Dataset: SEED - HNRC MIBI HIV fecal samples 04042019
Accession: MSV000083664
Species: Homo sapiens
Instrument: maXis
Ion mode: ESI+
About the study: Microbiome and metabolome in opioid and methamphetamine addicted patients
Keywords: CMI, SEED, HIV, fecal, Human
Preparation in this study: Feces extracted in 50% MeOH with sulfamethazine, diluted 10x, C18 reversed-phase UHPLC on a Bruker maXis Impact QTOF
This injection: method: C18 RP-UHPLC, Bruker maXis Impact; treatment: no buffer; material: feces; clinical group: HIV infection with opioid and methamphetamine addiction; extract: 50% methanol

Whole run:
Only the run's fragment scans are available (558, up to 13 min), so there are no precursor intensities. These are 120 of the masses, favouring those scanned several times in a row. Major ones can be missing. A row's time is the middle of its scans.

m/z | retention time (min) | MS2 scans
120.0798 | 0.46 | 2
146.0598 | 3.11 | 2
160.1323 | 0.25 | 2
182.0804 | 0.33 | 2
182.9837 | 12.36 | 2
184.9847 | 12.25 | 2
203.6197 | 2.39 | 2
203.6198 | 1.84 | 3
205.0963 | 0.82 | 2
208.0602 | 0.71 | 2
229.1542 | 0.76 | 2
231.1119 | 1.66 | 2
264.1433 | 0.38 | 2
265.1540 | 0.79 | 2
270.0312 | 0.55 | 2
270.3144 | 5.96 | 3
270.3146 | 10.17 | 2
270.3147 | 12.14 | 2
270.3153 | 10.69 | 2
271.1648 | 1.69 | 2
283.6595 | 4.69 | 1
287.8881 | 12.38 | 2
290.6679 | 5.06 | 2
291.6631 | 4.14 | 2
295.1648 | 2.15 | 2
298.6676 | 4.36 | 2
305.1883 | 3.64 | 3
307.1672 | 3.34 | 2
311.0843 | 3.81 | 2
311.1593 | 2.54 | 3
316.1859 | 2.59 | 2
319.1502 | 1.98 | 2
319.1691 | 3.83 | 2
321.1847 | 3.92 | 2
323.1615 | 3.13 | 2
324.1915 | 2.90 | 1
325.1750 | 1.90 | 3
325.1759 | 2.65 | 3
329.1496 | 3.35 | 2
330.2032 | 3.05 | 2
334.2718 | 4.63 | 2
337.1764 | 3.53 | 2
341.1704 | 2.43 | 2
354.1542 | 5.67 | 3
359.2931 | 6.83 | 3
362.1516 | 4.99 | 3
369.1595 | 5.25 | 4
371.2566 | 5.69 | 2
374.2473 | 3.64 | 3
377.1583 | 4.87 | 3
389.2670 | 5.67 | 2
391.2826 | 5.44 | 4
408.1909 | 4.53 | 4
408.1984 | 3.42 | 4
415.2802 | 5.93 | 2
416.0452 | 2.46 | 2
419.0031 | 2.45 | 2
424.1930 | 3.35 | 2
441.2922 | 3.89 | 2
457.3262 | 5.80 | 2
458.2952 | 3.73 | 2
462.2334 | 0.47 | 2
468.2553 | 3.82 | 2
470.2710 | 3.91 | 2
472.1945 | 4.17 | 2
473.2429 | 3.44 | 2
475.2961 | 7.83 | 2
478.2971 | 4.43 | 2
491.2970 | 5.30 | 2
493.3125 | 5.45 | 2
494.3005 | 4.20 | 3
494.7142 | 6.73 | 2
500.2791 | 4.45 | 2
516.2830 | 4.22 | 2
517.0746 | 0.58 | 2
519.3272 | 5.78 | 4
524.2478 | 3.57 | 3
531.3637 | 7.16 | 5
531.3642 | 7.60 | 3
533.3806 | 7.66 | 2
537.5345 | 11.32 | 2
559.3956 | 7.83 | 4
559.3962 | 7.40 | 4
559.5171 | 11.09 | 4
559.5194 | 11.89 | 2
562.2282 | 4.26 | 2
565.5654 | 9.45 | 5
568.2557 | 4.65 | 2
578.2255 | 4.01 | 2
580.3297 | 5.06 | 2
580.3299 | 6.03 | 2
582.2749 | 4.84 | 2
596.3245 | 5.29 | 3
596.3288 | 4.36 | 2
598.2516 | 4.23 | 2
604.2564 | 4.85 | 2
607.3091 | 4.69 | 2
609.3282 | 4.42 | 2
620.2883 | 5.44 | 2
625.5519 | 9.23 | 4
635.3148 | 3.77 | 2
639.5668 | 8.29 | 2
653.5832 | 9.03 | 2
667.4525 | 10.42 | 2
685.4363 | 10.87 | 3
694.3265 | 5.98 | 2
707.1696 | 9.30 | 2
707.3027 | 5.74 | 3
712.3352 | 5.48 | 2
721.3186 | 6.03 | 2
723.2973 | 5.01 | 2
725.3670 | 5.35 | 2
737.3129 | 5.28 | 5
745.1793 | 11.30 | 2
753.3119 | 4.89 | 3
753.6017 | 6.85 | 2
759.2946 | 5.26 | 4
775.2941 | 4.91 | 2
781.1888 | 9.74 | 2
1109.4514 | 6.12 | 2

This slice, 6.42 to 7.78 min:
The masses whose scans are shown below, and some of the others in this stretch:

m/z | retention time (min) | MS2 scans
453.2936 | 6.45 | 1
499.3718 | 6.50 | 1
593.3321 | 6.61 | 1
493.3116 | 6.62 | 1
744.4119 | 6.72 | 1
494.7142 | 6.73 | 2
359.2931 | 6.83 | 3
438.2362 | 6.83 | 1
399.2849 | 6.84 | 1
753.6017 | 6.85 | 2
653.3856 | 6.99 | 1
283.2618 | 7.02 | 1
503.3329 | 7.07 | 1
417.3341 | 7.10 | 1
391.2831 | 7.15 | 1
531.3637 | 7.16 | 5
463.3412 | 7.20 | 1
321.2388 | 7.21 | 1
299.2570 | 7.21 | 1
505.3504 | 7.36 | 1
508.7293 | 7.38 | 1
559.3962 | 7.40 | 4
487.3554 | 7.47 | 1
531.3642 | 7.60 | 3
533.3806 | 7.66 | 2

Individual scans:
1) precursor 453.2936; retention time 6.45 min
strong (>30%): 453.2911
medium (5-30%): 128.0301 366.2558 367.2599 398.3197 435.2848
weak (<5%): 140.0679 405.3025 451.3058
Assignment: Likely formula C22H42N2O6 ([M+Na]+, ion C22H42N2NaO6+). Class: Carboxylic acids and derivatives. This scan alone may not settle the call.
Annotated peaks:
  453.2911: C22H42N2NaO6+ (precursor)
  366.2558: C19H37NNaO4+ (loss of C3H5NO2)
  140.0679: C5H11NNaO2+
  128.0301: C3H7NNaO3+

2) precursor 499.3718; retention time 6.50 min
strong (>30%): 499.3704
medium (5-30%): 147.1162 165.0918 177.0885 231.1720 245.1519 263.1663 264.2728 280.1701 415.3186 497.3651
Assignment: Ion formula probably C30H52NaO4+. This scan alone may not settle the call.

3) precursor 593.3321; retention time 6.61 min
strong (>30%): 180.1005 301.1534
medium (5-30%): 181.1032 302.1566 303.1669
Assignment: Ion formula C33H45N4O6+; adduct and structure open. Class: Tetrapyrroles and derivatives.
Annotated peaks:
  303.1669: C17H23N2O3+
  301.1534: C17H21N2O3+
  180.1005: C10H14NO2+

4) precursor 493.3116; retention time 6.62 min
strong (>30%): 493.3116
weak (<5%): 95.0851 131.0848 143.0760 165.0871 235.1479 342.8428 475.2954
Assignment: [M+Na]+ of C26H46O7; best candidate, uncertain: CC(C)(C)CC(C)(C)c1ccc(OCCOCCOCCOCCOCCOCCO)cc1. Class: Benzene and substituted derivatives. This ion alone may not settle the call.
Annotated peaks:
  493.3116: C26H46NaO7+ (precursor)
  475.2954: C26H44NaO6+ (loss of H2O)
  165.0871: C8H14NaO2+
  131.0848: C10H11+
  95.0851: C7H11+

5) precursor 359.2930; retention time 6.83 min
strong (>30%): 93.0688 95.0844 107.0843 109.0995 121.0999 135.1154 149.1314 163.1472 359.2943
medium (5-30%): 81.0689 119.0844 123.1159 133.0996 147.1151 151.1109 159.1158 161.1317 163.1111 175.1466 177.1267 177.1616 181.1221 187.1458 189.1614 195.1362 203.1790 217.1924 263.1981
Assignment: Ion formula C24H39O2+; adduct and structure open. Class: Steroids and steroid derivatives.
Annotated peaks:
  359.2943: C24H39O2+ (precursor)
  263.1981: C17H27O2+ (loss of C7H12)
  217.1924: C16H25+
  203.1790: C15H23+
  195.1362: C12H19O2+
  189.1614: C14H21+
  187.1458: C14H19+
  177.1616: C13H21+
  177.1267: C12H17O+
  175.1466: C13H19+
  163.1472: C12H19+
  163.1111: C11H15O+
  161.1317: C12H17+
  159.1158: C12H15+
  151.1109: C10H15O+
  149.1314: C11H17+
  147.1151: C11H15+
  135.1154: C10H15+
  133.0996: C10H13+
  123.1159: C9H15+
  121.0999: C9H13+
  119.0844: C9H11+
  109.0995: C8H13+
  107.0843: C8H11+
  95.0844: C7H11+
  93.0688: C7H9+
  81.0689: C6H9+

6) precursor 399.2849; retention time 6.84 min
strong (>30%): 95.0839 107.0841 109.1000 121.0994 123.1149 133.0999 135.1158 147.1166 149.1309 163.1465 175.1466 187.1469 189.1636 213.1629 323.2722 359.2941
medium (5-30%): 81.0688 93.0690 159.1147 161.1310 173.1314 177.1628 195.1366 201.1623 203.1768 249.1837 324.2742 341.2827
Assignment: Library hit: Lithocholic acid; C24H40O3; [M+Na]+; CC(CCC(=O)O)C1CCC2C3CCC4CC(O)CCC4(C)C3CCC12C. Class: Steroids and steroid derivatives.
Annotated peaks:
  341.2827: C24H37O+
  323.2722: C24H35+
  249.1837: C16H25O2+
  213.1629: C16H21+
  203.1768: C15H23+
  201.1623: C15H21+
  195.1366: C12H19O2+
  187.1469: C14H19+
  177.1628: C13H21+
  175.1466: C13H19+
  173.1314: C13H17+
  163.1465: C12H19+
  161.1310: C12H17+
  159.1147: C12H15+
  149.1309: C11H17+
  147.1166: C11H15+
  135.1158: C10H15+
  133.0999: C10H13+
  123.1149: C9H15+
  121.0994: C9H13+
  109.1000: C8H13+
  107.0841: C8H11+
  95.0839: C7H11+

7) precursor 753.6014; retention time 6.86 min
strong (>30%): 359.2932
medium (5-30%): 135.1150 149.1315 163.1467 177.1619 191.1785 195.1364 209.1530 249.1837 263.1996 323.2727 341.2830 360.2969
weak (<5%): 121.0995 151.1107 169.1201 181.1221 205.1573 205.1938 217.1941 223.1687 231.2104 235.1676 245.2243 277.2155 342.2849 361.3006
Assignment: Ion formula C48H81O6+; adduct and structure open. Class: Steroids and steroid derivatives.
Annotated peaks:
  359.2932: C24H39O2+
  341.2830: C24H37O+
  323.2727: C24H35+
  263.1996: C17H27O2+
  249.1837: C16H25O2+
  245.2243: C18H29+
  209.1530: C13H21O2+
  205.1573: C14H21O+
  195.1364: C12H19O2+
  191.1785: C14H23+
  177.1619: C13H21+
  163.1467: C12H19+
  149.1315: C11H17+
  135.1150: C10H15+

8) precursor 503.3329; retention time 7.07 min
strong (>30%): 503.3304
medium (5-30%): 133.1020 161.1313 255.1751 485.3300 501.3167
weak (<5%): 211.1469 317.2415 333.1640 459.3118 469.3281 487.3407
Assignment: Ion formula probably C28H48NaO6+. This scan alone may not settle the call.

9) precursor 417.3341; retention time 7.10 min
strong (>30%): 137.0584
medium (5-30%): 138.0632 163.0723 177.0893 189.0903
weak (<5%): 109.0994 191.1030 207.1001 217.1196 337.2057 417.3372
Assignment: Ion formula probably C27H45O3+.
Annotated peaks:
  417.3372: C27H45O3+ (precursor)
  207.1001: C12H15O3+
  189.0903: C12H13O2+
  177.0893: C11H13O2+
  137.0584: C8H9O2+

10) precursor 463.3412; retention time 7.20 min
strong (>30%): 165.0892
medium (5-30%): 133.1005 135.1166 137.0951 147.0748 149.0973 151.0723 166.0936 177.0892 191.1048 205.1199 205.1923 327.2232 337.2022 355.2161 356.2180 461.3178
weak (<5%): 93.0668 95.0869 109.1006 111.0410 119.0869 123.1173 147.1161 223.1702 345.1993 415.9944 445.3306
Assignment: Ion formula probably C28H47O5+.
Annotated peaks:
  205.1923: C15H25+
  205.1199: C13H17O2+
  191.1048: C12H15O2+
  177.0892: C11H13O2+
  165.0892: C10H13O2+
  137.0951: C9H13O+
  135.1166: C10H15+
  133.1005: C10H13+
  109.1006: C8H13+

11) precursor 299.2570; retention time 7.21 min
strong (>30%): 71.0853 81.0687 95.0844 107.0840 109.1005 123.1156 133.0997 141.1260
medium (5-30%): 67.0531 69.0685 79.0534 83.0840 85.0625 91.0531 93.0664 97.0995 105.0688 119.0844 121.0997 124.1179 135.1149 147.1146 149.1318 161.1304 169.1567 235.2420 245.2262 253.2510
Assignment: [M+H]+ of C18H34O3; best candidate, uncertain: 10-Oxooctadecanoic acid, CCCCCCCCC(=O)CCCCCCCCC(=O)O. Class: Fatty Acyls.
Chance of each structure for C18H34O3 [M+H]+:
  10-Oxooctadecanoic acid, CCCCCCCCC(=O)CCCCCCCCC(=O)O, p=65%
  something else, p=35%
Annotated peaks:
  253.2510: C17H33O+ (loss of CH2O2)
  169.1567: C11H21O+
  161.1304: C12H17+
  149.1318: C11H17+
  147.1146: C11H15+
  141.1260: C9H17O+
  135.1149: C10H15+
  133.0997: C10H13+
  123.1156: C9H15+
  121.0997: C9H13+
  119.0844: C9H11+
  109.1005: C8H13+
  107.0840: C8H11+
  105.0688: C8H9+
  97.0995: C7H13+
  95.0844: C7H11+
  91.0531: C7H7+
  83.0840: C6H11+
  81.0687: C6H9+
  79.0534: C6H7+
  71.0853: C5H11+
  69.0685: C5H9+
  67.0531: C5H7+

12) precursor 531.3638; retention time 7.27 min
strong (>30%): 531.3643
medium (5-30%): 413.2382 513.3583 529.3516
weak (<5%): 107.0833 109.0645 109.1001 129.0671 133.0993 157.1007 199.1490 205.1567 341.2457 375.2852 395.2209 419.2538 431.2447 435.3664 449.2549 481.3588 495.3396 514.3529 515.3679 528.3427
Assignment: Ion formula probably C30H52NaO6+.

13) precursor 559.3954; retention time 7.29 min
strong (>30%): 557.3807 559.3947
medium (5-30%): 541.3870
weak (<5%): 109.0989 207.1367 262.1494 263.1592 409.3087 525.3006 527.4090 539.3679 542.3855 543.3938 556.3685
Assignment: Ion formula probably C32H56NaO6+. This scan alone may not settle the call.

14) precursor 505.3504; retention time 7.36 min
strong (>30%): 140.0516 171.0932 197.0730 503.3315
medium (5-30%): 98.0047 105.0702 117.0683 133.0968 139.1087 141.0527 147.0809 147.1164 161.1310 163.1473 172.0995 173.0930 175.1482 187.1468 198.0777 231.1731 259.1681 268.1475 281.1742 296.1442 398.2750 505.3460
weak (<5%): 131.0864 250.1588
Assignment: Low-mass fragments fit 163.1473 C12H19+, 161.1310 C12H17+, 147.1164 C11H15+, 117.0683 C9H9+. No confident formula. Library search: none.

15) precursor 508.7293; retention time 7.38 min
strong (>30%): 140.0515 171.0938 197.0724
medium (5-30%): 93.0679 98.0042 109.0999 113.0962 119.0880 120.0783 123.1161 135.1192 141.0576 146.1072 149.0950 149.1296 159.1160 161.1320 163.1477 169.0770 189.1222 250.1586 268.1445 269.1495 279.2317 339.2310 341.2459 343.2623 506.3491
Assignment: Low-mass fragments fit 163.1477 C12H19+, 161.1320 C12H17+, 159.1160 C12H15+, 123.1161 C9H15+, 113.0962 C7H13O+, 109.0999 C8H13+. No confident formula. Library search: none.

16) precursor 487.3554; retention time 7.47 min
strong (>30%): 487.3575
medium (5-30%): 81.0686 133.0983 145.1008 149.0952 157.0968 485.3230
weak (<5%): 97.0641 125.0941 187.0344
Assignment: Low-mass fragments fit 145.1008 C11H13+, 81.0686 C6H9+. No confident formula. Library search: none.

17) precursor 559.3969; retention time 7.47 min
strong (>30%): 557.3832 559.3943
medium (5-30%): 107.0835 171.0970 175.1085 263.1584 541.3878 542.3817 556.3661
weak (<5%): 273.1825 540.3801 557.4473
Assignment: Ion formula probably C32H56NaO6+. This scan alone may not settle the call.

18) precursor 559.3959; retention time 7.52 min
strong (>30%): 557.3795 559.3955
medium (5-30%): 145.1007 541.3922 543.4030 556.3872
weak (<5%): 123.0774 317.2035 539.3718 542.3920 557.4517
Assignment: Ion formula probably C32H56NaO6+. This scan alone may not settle the call.

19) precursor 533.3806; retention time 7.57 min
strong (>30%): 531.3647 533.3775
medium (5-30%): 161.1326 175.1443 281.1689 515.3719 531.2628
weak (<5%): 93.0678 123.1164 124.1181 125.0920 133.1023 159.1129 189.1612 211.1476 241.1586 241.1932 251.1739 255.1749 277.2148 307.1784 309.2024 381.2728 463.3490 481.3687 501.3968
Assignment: Ion formula probably C30H54NaO6+. This scan alone may not settle the call.

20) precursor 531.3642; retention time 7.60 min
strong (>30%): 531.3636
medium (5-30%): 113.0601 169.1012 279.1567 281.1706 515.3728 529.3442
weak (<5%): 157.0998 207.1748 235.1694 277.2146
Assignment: Ion formula probably C30H52NaO6+. This scan alone may not settle the call.

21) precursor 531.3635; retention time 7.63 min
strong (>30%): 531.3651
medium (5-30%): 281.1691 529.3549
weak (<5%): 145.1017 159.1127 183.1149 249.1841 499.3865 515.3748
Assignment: Ion formula probably C30H52NaO6+.

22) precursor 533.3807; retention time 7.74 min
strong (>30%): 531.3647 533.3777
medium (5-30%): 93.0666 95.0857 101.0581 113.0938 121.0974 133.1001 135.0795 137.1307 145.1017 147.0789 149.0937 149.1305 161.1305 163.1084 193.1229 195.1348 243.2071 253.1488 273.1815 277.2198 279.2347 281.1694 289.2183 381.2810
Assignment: Ion formula probably C32H53O6+.

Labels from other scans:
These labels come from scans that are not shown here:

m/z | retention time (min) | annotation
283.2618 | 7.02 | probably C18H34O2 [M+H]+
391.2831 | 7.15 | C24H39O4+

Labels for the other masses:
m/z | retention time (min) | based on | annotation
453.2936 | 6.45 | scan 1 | probably C22H42N2O6 [M+Na]+
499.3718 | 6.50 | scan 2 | tentatively C30H52NaO4+
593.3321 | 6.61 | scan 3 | C33H45N4O6+
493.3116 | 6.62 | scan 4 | tentatively CC(C)(C)CC(C)(C)c1ccc(OCCOCCOCCOCCOCCOCCO)cc1, C26H46O7 [M+Na]+, usually a lab contaminant
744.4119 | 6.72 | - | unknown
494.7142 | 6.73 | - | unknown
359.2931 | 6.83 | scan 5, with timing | probably [M+H-H2O]+ of the molecule that gives 399.2849 (putatively Lithocholic acid)
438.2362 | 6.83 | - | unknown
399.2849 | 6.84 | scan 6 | putatively Lithocholic acid, C24H40O3 [M+Na]+
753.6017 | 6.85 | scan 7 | C48H81O6+
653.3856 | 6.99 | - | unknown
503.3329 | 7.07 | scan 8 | tentatively C28H48NaO6+
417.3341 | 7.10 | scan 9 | tentatively C27H45O3+
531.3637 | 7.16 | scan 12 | tentatively C30H52NaO6+
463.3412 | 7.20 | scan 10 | tentatively C28H47O5+
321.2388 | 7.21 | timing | probably [M+Na]+ of the molecule that gives 299.2570 (tentatively 10-Oxooctadecanoic acid)
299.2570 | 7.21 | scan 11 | tentatively 10-Oxooctadecanoic acid, C18H34O3 [M+H]+
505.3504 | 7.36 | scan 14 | unknown
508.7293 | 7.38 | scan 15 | unknown
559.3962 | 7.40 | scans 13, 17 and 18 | tentatively C32H56NaO6+
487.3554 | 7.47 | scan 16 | unknown
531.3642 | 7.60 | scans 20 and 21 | tentatively C30H52NaO6+
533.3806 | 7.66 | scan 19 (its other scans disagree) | tentatively C30H54NaO6+

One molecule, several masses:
- At 6.84 min, 2 masses probably come from one molecule, putatively Lithocholic acid (C24H40O3): 399.2849 [M+Na]+ and 359.2931 [M+H-H2O]+.
- At 7.21 min, 2 masses probably come from one molecule, tentatively 10-Oxooctadecanoic acid (C18H34O3): 299.2570 [M+H]+ and 321.2388 [M+Na]+.